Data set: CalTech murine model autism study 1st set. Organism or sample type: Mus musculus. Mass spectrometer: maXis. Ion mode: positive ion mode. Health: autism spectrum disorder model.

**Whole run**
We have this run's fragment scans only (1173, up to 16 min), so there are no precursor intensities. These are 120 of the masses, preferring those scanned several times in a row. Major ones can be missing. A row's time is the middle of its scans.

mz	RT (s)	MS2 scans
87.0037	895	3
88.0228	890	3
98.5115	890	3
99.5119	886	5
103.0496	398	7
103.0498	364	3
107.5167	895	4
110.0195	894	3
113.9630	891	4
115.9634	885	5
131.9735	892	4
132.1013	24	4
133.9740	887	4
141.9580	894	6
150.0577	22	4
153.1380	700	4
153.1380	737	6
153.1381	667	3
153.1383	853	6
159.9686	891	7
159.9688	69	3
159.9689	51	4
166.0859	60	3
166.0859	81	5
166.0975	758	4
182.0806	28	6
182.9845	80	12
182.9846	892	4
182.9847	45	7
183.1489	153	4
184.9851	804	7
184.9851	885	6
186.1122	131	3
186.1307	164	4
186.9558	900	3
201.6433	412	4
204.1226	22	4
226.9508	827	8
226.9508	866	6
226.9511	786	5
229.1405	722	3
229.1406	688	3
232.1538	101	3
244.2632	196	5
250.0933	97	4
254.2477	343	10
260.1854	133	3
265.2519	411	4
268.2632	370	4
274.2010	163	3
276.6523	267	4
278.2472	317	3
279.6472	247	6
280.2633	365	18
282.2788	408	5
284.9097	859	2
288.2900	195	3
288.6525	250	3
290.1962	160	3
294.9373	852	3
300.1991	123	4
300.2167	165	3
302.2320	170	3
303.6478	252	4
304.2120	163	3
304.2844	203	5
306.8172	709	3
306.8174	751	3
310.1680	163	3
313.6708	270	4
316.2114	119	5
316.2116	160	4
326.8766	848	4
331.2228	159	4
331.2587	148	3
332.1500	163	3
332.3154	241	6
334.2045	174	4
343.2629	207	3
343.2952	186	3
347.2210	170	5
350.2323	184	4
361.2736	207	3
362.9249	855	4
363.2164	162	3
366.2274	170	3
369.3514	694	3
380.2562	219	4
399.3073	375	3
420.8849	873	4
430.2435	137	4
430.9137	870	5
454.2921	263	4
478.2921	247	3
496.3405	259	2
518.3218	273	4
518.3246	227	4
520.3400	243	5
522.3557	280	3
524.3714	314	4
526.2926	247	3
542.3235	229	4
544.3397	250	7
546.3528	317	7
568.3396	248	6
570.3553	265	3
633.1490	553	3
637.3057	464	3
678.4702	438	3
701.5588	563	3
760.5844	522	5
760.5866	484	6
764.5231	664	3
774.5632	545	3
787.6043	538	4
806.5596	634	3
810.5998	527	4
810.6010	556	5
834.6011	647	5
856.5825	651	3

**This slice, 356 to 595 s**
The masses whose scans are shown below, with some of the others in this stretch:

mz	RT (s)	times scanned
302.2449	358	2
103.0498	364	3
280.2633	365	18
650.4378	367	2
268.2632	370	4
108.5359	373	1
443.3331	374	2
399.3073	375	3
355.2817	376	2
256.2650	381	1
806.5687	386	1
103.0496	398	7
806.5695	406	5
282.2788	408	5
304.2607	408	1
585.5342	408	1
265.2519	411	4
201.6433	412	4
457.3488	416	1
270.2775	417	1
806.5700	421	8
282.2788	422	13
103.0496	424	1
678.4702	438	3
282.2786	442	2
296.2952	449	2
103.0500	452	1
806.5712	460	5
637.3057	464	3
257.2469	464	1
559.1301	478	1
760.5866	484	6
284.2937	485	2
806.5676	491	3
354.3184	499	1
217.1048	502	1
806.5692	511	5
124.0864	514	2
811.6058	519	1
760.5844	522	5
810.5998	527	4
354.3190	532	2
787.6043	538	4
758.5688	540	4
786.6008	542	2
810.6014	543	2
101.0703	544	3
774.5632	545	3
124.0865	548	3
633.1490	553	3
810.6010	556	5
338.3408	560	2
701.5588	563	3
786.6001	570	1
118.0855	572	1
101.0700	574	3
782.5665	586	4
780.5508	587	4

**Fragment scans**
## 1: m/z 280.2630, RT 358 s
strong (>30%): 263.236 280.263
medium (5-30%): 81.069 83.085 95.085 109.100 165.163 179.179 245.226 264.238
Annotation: Composition C18H34NO+; not identified further.
Peaks: 81.069 C6H9+ (loss of C12H25NO); 83.085 C6H11+ (loss of C12H23NO); 95.085 C7H11+ (loss of C11H23NO); 109.100 C8H13+ (loss of C10H21NO); 165.163 C12H21+ (loss of C6H13NO); 179.179 C13H23+ (loss of C5H11NO); 245.226 C18H29+ (loss of H2O + NH3); 263.236 C18H31O+ (loss of NH3); 280.263 C18H34NO+ (precursor)

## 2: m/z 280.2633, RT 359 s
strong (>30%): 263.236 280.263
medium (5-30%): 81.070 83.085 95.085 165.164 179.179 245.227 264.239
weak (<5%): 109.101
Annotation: Composition C18H34NO+; not identified further.
Peaks: 81.070 C6H9+ (loss of C12H25NO); 83.085 C6H11+ (loss of C12H23NO); 95.085 C7H11+ (loss of C11H23NO); 109.101 C8H13+ (loss of C10H21NO); 165.164 C12H21+ (loss of C6H13NO); 179.179 C13H23+ (loss of C5H11NO); 245.227 C18H29+ (loss of H2O + NH3); 263.236 C18H31O+ (loss of NH3); 280.263 C18H34NO+ (precursor)

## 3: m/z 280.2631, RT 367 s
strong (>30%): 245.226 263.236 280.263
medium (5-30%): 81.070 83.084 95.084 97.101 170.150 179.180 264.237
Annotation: Composition C18H34NO+; not identified further.
Peaks: 81.070 C6H9+ (loss of C12H25NO); 83.084 C6H11+ (loss of C12H23NO); 95.084 C7H11+ (loss of C11H23NO); 97.101 C7H13+ (loss of C11H21NO); 179.180 C13H23+ (loss of C5H11NO); 245.226 C18H29+ (loss of H2O + NH3); 263.236 C18H31O+ (loss of NH3); 280.263 C18H34NO+ (precursor)

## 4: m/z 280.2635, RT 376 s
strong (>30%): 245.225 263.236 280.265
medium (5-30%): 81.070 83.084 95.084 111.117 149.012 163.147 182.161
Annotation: Composition C18H34NO+; not identified further.
Peaks: 81.070 C6H9+ (loss of C12H25NO); 111.117 C8H15+ (loss of C10H19NO); 163.147 C12H19+ (loss of C6H15NO); 245.225 C18H29+ (loss of H2O + NH3); 263.236 C18H31O+ (loss of NH3); 280.265 C18H34NO+ (precursor)

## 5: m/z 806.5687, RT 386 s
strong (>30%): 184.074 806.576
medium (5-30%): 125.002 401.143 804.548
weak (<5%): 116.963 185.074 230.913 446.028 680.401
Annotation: Lipid: PC 38:6 (C46H80NO8P, [M+H]+).

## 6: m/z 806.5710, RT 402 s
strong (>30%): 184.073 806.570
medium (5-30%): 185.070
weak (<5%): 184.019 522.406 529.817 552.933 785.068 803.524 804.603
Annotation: Fragments are those of a phosphatidylcholine. Mass fits PC 38:6, C46H80NO8P, as [M+H]+.
Peaks: 184.073 C5H15NO4P+; 806.570 C46H81NO8P+ (precursor)

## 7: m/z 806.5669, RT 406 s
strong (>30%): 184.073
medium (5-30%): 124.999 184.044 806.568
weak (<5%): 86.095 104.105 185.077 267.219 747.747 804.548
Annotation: Fragments are those of a phosphatidylcholine. Mass fits PC 38:6, C46H80NO8P, as [M+H]+. Only the total of carbons and double bonds is known.
Peaks: 124.999 C2H6O4P+; 184.073 C5H15NO4P+; 806.568 C46H81NO8P+ (precursor)

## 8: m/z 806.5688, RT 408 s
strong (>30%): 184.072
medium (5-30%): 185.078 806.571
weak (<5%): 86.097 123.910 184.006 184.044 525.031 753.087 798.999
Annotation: Lipid: PC 38:6 (C46H80NO8P, [M+H]+).
Peaks: 184.072 C5H15NO4P+; 806.571 C46H81NO8P+ (precursor)

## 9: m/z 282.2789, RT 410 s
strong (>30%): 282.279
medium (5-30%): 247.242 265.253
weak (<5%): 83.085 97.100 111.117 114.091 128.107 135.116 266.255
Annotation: Likely formula C18H35NO ([M+H]+, ion C18H36NO+). Likely class: Fatty Acyls.
Peaks: 83.085 C6H11+ (loss of C12H25NO); 97.100 C7H13+ (loss of C11H23NO); 111.117 C8H15+ (loss of C10H21NO); 114.091 C6H12NO+ (loss of C12H24); 128.107 C7H14NO+ (loss of C11H22); 135.116 C10H15+; 247.242 C18H31+ (loss of H2O + NH3); 265.253 C18H33O+ (loss of NH3); 282.279 C18H36NO+ (precursor)

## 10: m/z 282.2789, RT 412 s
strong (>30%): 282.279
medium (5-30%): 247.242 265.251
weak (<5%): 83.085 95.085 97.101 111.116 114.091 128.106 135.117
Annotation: Likely formula C18H35NO ([M+H]+, ion C18H36NO+). Likely class: Fatty Acyls.
Peaks: 83.085 C6H11+ (loss of C12H25NO); 95.085 C7H11+ (loss of C11H25NO); 97.101 C7H13+ (loss of C11H23NO); 111.116 C8H15+ (loss of C10H21NO); 114.091 C6H12NO+ (loss of C12H24); 128.106 C7H14NO+ (loss of C11H22); 135.117 C10H15+; 247.242 C18H31+ (loss of H2O + NH3); 265.251 C18H33O+ (loss of NH3); 282.279 C18H36NO+ (precursor)

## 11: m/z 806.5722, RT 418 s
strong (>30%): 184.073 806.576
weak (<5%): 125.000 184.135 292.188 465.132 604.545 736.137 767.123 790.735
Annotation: Lipid: PC 38:6 (C46H80NO8P, [M+H]+). Sum composition; the individual chains are not resolved.
Peaks: 125.000 C2H6O4P+; 184.073 C5H15NO4P+; 806.576 C46H81NO8P+ (precursor)

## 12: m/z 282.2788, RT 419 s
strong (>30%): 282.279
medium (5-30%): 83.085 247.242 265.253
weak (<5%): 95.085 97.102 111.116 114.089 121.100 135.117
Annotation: Likely formula C18H35NO ([M+H]+, ion C18H36NO+). Likely class: Fatty Acyls.
Peaks: 83.085 C6H11+ (loss of C12H25NO); 95.085 C7H11+ (loss of C11H25NO); 97.102 C7H13+ (loss of C11H23NO); 111.116 C8H15+ (loss of C10H21NO); 121.100 C9H13+; 135.117 C10H15+; 247.242 C18H31+ (loss of H2O + NH3); 265.253 C18H33O+ (loss of NH3); 282.279 C18H36NO+ (precursor)

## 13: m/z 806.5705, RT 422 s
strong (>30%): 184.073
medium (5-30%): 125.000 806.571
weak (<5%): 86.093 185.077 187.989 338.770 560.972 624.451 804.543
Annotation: PC 38:6, C46H80NO8P, [M+H]+; phosphatidylcholine by its class-specific fragments.
Peaks: 125.000 C2H6O4P+; 184.073 C5H15NO4P+; 806.571 C46H81NO8P+ (precursor)

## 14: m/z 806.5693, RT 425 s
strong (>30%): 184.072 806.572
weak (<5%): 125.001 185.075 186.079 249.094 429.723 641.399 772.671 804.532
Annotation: Lipid: PC 38:6 (C46H80NO8P, [M+H]+).
Peaks: 184.072 C5H15NO4P+; 806.572 C46H81NO8P+ (precursor)

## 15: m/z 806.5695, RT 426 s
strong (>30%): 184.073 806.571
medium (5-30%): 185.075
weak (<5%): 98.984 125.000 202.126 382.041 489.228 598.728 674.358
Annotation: Fragments are those of a phosphatidylcholine. Mass fits PC 38:6, C46H80NO8P, as [M+H]+.
Peaks: 184.073 C5H15NO4P+; 806.571 C46H81NO8P+ (precursor)

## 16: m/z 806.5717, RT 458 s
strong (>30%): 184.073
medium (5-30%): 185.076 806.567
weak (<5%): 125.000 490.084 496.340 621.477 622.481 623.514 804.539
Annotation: Level 3: PC 38:6 | C46H80NO8P | [M+H]+.
Peaks: 184.073 C5H15NO4P+; 806.567 C46H81NO8P+ (precursor)

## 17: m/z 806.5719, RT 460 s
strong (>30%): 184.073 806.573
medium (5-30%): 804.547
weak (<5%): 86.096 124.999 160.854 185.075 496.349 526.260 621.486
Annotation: phosphatidylcholine; PC 38:6; C46H80NO8P; [M+H]+.
Peaks: 124.999 C2H6O4P+; 184.073 C5H15NO4P+; 806.573 C46H81NO8P+ (precursor)

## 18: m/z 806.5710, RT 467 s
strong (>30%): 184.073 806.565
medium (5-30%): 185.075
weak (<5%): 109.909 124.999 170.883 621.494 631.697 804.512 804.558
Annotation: PC 38:6, C46H80NO8P, [M+H]+; phosphatidylcholine by its class-specific fragments.
Peaks: 124.999 C2H6O4P+; 184.073 C5H15NO4P+; 806.565 C46H81NO8P+ (precursor)

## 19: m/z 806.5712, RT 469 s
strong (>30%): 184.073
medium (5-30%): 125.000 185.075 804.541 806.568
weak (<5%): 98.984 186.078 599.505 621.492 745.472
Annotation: Level 3: PC 38:6 | C46H80NO8P | [M+H]+. Sum composition; the individual chains are not resolved.
Peaks: 125.000 C2H6O4P+; 184.073 C5H15NO4P+; 806.568 C46H81NO8P+ (precursor)

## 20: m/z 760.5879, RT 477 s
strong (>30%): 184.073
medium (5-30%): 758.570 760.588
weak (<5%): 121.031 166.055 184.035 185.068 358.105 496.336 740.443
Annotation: [M+H]+ of PC 34:1, C42H82NO8P (rule-based lipid annotation).
Peaks: 184.073 C5H15NO4P+; 760.588 C42H83NO8P+ (precursor)

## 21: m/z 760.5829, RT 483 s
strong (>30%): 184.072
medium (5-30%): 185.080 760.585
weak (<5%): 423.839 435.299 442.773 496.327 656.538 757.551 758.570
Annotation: Fragments are those of a phosphatidylcholine. Mass fits PC 34:1, C42H82NO8P, as [M+H]+. Only the total of carbons and double bonds is known.
Peaks: 184.072 C5H15NO4P+; 185.080 C9H13O4+; 760.585 C42H83NO8P+ (precursor)

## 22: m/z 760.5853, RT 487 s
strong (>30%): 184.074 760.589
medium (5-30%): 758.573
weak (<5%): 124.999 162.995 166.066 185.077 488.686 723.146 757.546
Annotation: Lipid: PC 34:1 (C42H82NO8P, [M+H]+).

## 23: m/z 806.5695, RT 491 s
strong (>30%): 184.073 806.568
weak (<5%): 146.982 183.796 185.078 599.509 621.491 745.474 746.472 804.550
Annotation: phosphatidylcholine; PC 38:6; C46H80NO8P; [M+H]+.
Peaks: 184.073 C5H15NO4P+; 806.568 C46H81NO8P+ (precursor)

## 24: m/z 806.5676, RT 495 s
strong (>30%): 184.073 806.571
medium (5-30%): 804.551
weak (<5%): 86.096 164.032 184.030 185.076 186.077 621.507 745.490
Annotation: PC 38:6, C46H80NO8P, [M+H]+; phosphatidylcholine by its class-specific fragments.
Peaks: 184.073 C5H15NO4P+; 806.571 C46H81NO8P+ (precursor)

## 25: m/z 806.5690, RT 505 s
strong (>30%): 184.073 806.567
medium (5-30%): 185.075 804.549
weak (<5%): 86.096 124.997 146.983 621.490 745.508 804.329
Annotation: Level 3: PC 38:6 | C46H80NO8P | [M+H]+.
Peaks: 184.073 C5H15NO4P+; 806.567 C46H81NO8P+ (precursor)

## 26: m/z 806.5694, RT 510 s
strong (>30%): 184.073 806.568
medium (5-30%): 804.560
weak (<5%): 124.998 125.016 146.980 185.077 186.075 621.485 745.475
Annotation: PC 38:6, C46H80NO8P, [M+H]+; phosphatidylcholine by its class-specific fragments.
Peaks: 184.073 C5H15NO4P+; 806.568 C46H81NO8P+ (precursor)

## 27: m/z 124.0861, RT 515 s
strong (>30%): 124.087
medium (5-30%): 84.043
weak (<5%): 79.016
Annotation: Tentative composition C6H10N3+. This scan alone may not settle the call.

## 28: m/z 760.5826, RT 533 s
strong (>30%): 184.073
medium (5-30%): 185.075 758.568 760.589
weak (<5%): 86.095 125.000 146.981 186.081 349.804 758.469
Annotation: Likely formula C42H82NO8P ([M+H]+, ion C42H83NO8P+). Likely class: Glycerophospholipids.
Peaks: 125.000 C2H6O4P+; 184.073 C5H15NO4P+; 760.589 C42H83NO8P+ (precursor)

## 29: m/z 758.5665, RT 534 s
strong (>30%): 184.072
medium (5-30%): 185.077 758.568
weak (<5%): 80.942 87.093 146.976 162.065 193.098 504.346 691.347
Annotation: Lipid: PC 34:2 (C42H80NO8P, [M+H]+).
Peaks: 184.072 C5H15NO4P+; 758.568 C42H81NO8P+ (precursor)

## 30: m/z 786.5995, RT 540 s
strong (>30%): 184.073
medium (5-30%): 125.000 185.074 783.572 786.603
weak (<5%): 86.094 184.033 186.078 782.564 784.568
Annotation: [M+H]+ of PC 36:2, C44H84NO8P (rule-based lipid annotation).
Peaks: 125.000 C2H6O4P+; 184.073 C5H15NO4P+; 786.603 C44H85NO8P+ (precursor)

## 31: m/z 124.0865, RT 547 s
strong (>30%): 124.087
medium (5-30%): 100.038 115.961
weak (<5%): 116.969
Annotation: Tentative composition C6H10N3+.

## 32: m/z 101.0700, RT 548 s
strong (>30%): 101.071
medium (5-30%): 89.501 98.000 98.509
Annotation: Tentative composition C4H9N2O+. This scan alone may not settle the call.

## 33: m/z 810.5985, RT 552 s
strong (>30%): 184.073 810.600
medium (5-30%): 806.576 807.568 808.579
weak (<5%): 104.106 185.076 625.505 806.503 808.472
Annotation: Lipid: PC 38:4 (C46H84NO8P, [M+H]+).
Peaks: 184.073 C5H15NO4P+; 810.600 C46H85NO8P+ (precursor)

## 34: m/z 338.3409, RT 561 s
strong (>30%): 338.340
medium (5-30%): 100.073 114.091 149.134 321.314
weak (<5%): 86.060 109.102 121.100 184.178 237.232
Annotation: Tentative composition C22H44NO+.

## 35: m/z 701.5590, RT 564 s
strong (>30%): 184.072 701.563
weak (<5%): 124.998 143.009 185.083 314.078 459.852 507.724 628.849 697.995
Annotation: Lipid: SM 34:2;O2 (C39H77N2O6P, [M+H]+).
Peaks: 184.072 C5H15NO4P+; 701.563 C39H78N2O6P+ (precursor)

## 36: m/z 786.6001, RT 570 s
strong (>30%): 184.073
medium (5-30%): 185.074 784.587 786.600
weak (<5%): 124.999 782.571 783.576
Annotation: [M+H]+ of PC 36:2, C44H84NO8P (rule-based lipid annotation).
Peaks: 184.073 C5H15NO4P+; 786.600 C44H85NO8P+ (precursor)

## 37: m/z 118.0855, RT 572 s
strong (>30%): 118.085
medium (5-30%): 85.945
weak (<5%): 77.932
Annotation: Composition C5H12NO2+; not identified further.

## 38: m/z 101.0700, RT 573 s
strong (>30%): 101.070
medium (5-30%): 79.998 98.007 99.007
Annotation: Composition C4H9N2O+; not identified further. This scan alone may not settle the call.

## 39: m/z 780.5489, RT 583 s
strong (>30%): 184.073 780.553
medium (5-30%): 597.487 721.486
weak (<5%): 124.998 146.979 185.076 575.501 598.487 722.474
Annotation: Tentative composition C42H80NNaO8P+. Likely class: Glycerophospholipids.

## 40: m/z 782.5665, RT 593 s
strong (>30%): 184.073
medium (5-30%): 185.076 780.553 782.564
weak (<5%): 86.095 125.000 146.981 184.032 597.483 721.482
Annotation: Tentative composition C44H81NO8P+. Likely class: Glycerophospholipids.
Peaks: 184.073 C5H15NO4P+; 782.564 C44H81NO8P+ (precursor)

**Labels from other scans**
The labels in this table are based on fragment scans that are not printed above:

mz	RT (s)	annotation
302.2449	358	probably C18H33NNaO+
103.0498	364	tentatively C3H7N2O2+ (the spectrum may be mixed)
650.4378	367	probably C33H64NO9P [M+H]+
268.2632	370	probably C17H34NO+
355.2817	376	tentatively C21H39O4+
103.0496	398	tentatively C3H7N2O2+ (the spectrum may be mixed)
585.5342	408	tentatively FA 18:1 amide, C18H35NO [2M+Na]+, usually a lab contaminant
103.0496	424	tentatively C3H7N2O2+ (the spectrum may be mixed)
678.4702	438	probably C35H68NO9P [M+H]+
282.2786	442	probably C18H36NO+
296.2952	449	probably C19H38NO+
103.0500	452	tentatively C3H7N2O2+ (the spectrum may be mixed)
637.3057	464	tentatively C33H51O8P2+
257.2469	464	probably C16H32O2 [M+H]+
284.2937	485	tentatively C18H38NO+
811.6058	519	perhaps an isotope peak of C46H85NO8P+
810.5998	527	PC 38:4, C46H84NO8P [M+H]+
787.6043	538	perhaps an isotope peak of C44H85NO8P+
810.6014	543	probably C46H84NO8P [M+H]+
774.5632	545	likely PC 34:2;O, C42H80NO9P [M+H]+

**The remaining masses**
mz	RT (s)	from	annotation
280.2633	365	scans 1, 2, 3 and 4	C18H34NO+
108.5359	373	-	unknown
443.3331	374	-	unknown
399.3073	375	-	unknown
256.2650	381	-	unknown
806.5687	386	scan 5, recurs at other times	PC 38:6, C46H80NO8P [M+H]+ (perhaps background, or a peak's tail)
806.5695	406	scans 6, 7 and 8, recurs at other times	PC 38:6, C46H80NO8P [M+H]+ (perhaps background, or a peak's tail)
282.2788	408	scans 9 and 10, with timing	probably [M+H]+ of the molecule that gives 585.5342 (tentatively FA 18:1 amide), usually a lab contaminant
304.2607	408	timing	probably [M+Na]+ of the molecule that gives 585.5342 (tentatively FA 18:1 amide), usually a lab contaminant
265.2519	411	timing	probably [M+H-NH3]+ of the molecule that gives 585.5342 (tentatively FA 18:1 amide), usually a lab contaminant
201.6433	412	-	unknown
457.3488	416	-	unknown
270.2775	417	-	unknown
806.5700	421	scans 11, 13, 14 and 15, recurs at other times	PC 38:6, C46H80NO8P [M+H]+ (perhaps background, or a peak's tail)
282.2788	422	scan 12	probably C18H35NO [M+H]+
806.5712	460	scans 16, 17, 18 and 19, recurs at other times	PC 38:6, C46H80NO8P [M+H]+ (perhaps background, or a peak's tail)
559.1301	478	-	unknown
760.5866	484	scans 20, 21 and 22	PC 34:1, C42H82NO8P [M+H]+
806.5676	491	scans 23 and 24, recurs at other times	PC 38:6, C46H80NO8P [M+H]+ (perhaps background, or a peak's tail)
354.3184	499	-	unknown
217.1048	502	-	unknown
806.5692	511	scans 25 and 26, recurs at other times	PC 38:6, C46H80NO8P [M+H]+ (perhaps background, or a peak's tail)
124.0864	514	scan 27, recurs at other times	tentatively C6H10N3+ (perhaps background, or a peak's tail)
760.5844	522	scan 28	probably C42H82NO8P [M+H]+
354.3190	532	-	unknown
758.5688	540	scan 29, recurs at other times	PC 34:2, C42H80NO8P [M+H]+ (perhaps background, or a peak's tail)
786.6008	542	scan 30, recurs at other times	PC 36:2, C44H84NO8P [M+H]+ (perhaps background, or a peak's tail)
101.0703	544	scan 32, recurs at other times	tentatively C4H9N2O+ (perhaps background, or a peak's tail)
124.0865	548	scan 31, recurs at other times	tentatively C6H10N3+ (perhaps background, or a peak's tail)
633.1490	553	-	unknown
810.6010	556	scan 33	PC 38:4, C46H84NO8P [M+H]+
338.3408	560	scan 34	tentatively C22H44NO+
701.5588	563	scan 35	SM 34:2;O2, C39H77N2O6P [M+H]+
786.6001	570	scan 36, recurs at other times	PC 36:2, C44H84NO8P [M+H]+ (perhaps background, or a peak's tail)
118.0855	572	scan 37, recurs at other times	probably C5H12NO2+ (perhaps background, or a peak's tail)
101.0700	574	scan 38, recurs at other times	probably C4H9N2O+ (perhaps background, or a peak's tail)
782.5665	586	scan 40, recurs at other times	tentatively C44H81NO8P+ (perhaps background, or a peak's tail)
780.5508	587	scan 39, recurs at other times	tentatively C42H80NNaO8P+ (perhaps background, or a peak's tail)

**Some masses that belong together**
- At 408 s, 4 masses probably come from one molecule, tentatively FA 18:1 amide (C18H35NO), usually a lab contaminant: 585.5342 [2M+Na]+, 282.2788 [M+H]+, 304.2607 [M+Na]+ and 265.2519 [M+H-NH3]+.